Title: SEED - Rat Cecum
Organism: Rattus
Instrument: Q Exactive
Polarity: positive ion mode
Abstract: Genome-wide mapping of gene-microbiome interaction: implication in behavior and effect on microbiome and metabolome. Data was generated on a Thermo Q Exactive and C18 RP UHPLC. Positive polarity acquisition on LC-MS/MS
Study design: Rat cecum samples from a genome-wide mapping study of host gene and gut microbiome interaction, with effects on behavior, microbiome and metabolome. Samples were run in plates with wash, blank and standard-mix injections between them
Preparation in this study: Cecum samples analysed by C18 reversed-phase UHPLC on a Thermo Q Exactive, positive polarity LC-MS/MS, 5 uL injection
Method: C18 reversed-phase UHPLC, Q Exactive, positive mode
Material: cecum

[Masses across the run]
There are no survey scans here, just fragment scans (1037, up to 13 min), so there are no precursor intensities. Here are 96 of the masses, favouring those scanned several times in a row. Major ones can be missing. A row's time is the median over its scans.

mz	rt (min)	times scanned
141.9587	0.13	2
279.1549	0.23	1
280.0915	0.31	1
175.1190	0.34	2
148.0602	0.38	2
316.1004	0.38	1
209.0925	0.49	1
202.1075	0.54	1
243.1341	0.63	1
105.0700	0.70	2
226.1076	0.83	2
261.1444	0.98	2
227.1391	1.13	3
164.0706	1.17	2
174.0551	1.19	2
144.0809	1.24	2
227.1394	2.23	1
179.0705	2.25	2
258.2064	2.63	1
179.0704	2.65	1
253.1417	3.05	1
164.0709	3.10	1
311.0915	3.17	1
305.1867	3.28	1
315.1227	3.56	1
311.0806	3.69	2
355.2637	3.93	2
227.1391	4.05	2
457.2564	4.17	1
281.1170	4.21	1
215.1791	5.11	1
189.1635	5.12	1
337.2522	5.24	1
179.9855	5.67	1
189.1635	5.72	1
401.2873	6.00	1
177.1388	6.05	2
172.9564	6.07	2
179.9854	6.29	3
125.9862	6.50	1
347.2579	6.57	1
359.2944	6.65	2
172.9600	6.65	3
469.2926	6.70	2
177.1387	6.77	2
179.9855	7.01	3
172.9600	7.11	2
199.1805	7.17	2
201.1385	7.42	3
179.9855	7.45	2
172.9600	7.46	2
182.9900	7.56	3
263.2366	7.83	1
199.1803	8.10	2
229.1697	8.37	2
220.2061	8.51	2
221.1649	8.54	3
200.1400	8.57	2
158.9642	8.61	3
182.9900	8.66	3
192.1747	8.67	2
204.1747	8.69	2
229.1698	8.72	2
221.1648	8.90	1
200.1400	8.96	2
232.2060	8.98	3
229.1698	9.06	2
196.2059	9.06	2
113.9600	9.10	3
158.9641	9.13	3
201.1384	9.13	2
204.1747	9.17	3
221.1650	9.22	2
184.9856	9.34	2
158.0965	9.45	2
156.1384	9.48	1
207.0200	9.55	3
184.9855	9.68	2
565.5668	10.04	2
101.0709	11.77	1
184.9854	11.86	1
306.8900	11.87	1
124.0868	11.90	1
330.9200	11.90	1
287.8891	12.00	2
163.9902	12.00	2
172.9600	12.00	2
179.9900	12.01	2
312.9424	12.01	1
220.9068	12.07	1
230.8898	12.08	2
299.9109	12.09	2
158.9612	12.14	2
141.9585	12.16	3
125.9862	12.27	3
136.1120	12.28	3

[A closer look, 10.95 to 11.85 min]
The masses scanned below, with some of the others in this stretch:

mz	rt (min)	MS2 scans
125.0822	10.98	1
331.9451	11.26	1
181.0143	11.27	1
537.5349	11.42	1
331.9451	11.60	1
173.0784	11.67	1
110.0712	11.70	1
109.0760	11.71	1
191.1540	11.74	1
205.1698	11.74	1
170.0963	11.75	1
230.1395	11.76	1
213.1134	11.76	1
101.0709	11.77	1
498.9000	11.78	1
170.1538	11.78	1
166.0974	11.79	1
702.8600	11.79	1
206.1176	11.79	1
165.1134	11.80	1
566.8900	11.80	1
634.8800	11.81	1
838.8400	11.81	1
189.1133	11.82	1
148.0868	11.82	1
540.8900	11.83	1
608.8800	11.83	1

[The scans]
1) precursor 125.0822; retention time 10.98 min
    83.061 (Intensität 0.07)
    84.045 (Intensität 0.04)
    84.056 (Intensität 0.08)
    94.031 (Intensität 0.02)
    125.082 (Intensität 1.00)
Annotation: Ion formula C5H9N4+; adduct and structure open. (p = 1.00).
Assigned peaks: 83.061 = C4H7N2+; 84.056 = C3H6N3+; 125.082 = C5H9N4+ (precursor)

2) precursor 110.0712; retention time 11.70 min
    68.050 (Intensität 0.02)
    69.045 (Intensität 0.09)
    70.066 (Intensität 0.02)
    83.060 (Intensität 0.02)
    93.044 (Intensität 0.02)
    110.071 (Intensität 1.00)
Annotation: Ion formula C5H8N3+; adduct and structure open. (p = 1.00).
Assigned peaks: 68.050 = C4H6N+; 69.045 = C3H5N2+; 70.066 = C4H8N+; 83.060 = C4H7N2+; 93.044 = C5H5N2+; 110.071 = C5H8N3+ (precursor)

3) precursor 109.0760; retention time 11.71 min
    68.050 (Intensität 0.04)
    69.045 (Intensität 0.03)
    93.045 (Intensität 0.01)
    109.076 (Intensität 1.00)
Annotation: Ion formula C6H9N2+; adduct and structure open. (p = 1.00).
Assigned peaks: 68.050 = C4H6N+; 69.045 = C3H5N2+; 93.045 = C5H5N2+; 109.076 = C6H9N2+ (precursor)

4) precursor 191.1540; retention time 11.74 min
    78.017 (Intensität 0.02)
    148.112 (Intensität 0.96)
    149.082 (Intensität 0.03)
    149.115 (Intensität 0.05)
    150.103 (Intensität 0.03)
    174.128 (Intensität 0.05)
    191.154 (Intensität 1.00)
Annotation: C12H19N2+; most likely C12H18N2 as [M+H]+. No structure assigned. (p = 0.82).
Assigned peaks: 148.112 = C10H14N+; 174.128 = C12H16N+; 191.154 = C12H19N2+ (precursor)

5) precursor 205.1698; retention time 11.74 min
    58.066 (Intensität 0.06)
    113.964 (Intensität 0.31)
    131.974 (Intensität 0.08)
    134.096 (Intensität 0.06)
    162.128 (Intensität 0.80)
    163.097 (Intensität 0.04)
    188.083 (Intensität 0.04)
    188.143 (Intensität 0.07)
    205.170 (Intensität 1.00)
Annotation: C13H21N2+; most likely C13H20N2 as [M+H]+. No structure assigned. (p = 0.97).
Possible structures for C13H20N2 [M+H]+ (probability): 0.09 1-(3,5-dimethylphenyl)-1,4-diazepane, Cc1cc(C)cc(N2CCCNCC2)c1; 0.05 1-(2,6-dimethylphenyl)-1,4-diazepane, Cc1cccc(C)c1N1CCCNCC1; 0.05 1-(3,4-dimethylphenyl)-1,4-diazepane, Cc1ccc(N2CCCNCC2)cc1C; 0.81 other
Assigned peaks: 58.066 = C3H8N+; 134.096 = C9H12N+; 162.128 = C11H16N+; 188.143 = C13H18N+; 205.170 = C13H21N2+ (precursor)

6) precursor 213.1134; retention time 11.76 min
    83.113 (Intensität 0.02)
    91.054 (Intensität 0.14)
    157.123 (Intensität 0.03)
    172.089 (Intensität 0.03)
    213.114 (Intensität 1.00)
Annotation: C12H13N4+; most likely C12H12N4 as [M+H]+. No structure assigned. (p = 0.90).
Possible structures for C12H12N4 [M+H]+ (probability): 0.20 5-Amino-1-benzyl-3-methyl-1H-pyrazole-4-carbonitrile, Cc1nn(Cc2ccccc2)c(N)c1C#N; 0.80 other
Assigned peaks: 91.054 = C7H7+; 213.114 = C12H13N4+ (precursor)

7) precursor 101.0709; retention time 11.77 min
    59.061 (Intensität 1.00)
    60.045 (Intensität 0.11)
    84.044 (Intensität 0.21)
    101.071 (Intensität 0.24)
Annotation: C4H9N2O+; most likely C4H8N2O as [M+H]+. No structure assigned. (p = 0.81). Likely class: Carboxylic acids and derivatives.
Possible structures for C4H8N2O [M+H]+ (probability): 0.20 N-(1-aminoethylidene)acetamide, CC(=O)N=C(C)N; 0.05 N-(methyliminomethyl)acetamide, CN=CNC(C)=O; 0.75 other
Assigned peaks: 59.061 = C2H7N2+; 60.045 = C2H6NO+; 84.044 = C4H6NO+; 101.071 = C4H9N2O+ (precursor)

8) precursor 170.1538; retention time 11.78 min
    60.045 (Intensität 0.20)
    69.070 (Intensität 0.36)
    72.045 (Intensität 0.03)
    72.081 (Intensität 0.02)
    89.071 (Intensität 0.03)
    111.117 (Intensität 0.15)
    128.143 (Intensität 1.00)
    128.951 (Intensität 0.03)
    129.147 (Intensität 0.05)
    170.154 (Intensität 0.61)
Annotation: Ion formula C10H20NO+; adduct and structure open. (p = 1.00).
Assigned peaks: 60.045 = C2H6NO+; 69.070 = C5H9+; 111.117 = C8H15+; 128.143 = C8H18N+; 170.154 = C10H20NO+ (precursor)

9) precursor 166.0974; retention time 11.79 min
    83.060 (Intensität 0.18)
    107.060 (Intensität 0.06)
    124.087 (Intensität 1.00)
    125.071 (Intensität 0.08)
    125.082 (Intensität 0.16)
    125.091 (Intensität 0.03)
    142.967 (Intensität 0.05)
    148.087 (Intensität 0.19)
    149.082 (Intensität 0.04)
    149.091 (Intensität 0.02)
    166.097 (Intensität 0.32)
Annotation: C8H12N3O+; most likely C8H11N3O as [M+H]+. No structure assigned. (p = 0.89).
Possible structures for C8H11N3O [M+H]+ (probability): 0.09 N-(2,5-dimethylpyrimidin-4-yl)acetamide, CC(=O)Nc1nc(C)ncc1C (in silico); 0.04 CC(=O)Nc1cnc(C)nc1C (in silico); 0.04 CC(=O)Nc1nc(C)cnc1C (in silico); 0.83 other
Assigned peaks: 83.060 = C4H7N2+; 107.060 = C6H7N2+; 124.087 = C6H10N3+; 125.071 = C6H9N2O+; 148.087 = C8H10N3+; 166.097 = C8H12N3O+ (precursor)

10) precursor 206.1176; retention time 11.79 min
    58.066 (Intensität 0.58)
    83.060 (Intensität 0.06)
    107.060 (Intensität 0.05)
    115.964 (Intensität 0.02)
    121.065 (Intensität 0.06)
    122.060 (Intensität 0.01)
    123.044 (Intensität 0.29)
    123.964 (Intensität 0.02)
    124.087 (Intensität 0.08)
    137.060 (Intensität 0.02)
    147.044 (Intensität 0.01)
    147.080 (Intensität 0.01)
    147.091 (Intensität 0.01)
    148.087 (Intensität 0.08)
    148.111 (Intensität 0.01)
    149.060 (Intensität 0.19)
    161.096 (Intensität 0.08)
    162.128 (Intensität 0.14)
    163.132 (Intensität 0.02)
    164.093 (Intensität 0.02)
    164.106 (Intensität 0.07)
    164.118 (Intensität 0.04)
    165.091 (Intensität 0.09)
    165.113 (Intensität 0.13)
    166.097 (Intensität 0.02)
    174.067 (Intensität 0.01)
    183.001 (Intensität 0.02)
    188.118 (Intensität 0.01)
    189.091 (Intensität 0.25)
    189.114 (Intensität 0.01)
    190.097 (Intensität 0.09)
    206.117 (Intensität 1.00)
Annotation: Ion formula C12H16NO2+; adduct and structure open. (p = 0.99).
Assigned peaks: 58.066 = C3H8N+; 121.065 = C8H9O+; 123.044 = C7H7O2+; 149.060 = C9H9O2+; 161.096 = C11H13O+; 162.128 = C11H16N+; 164.106 = C10H14NO+; 165.091 = C10H13O2+; 189.091 = C12H13O2+; 206.117 = C12H16NO2+ (precursor)

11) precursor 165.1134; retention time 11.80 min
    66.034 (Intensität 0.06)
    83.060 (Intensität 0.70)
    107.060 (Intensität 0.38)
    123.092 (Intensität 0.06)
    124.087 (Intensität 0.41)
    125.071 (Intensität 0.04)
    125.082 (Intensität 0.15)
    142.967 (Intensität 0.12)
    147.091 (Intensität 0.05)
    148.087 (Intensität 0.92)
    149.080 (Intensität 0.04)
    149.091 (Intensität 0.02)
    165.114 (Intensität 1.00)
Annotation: Ion formula C8H13N4+; adduct and structure open. (p = 1.00).
Assigned peaks: 66.034 = C4H4N+; 83.060 = C4H7N2+; 107.060 = C6H7N2+; 123.092 = C7H11N2+; 124.087 = C6H10N3+; 125.082 = C5H9N4+; 148.087 = C8H10N3+; 165.114 = C8H13N4+ (precursor)

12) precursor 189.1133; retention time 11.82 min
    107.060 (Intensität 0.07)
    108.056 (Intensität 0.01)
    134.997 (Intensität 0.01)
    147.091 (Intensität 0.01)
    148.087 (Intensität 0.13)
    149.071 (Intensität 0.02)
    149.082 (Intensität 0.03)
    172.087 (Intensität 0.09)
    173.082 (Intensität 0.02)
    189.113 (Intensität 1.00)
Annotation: Ion formula C10H13N4+; adduct and structure open. (p = 1.00).
Assigned peaks: 107.060 = C6H7N2+; 108.056 = C5H6N3+; 147.091 = C9H11N2+; 148.087 = C8H10N3+; 149.082 = C7H9N4+; 172.087 = C10H10N3+; 173.082 = C9H9N4+; 189.113 = C10H13N4+ (precursor)

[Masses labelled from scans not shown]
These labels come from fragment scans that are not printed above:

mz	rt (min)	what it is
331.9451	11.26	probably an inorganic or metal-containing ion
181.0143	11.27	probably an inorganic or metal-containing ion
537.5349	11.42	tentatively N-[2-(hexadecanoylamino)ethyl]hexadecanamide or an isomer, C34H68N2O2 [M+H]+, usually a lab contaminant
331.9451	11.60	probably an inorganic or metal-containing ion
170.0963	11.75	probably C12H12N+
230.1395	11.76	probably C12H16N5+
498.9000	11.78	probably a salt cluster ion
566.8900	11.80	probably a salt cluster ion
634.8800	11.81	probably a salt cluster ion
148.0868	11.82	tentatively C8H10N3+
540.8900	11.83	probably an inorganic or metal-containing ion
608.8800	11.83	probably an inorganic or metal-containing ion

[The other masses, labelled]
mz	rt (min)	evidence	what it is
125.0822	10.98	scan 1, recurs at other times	C5H9N4+ (perhaps background, or a peak's tail)
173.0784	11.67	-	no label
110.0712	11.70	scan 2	C5H8N3+
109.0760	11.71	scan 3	C6H9N2+
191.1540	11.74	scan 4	probably C12H18N2 [M+H]+
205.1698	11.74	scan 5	probably C13H20N2 [M+H]+
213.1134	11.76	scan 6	probably C12H12N4 [M+H]+
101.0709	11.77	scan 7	probably C4H8N2O [M+H]+
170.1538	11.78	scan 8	C10H20NO+
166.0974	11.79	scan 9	probably C8H11N3O [M+H]+
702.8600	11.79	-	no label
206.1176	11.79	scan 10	C12H16NO2+
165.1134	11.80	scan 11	C8H13N4+
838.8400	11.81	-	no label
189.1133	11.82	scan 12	C10H13N4+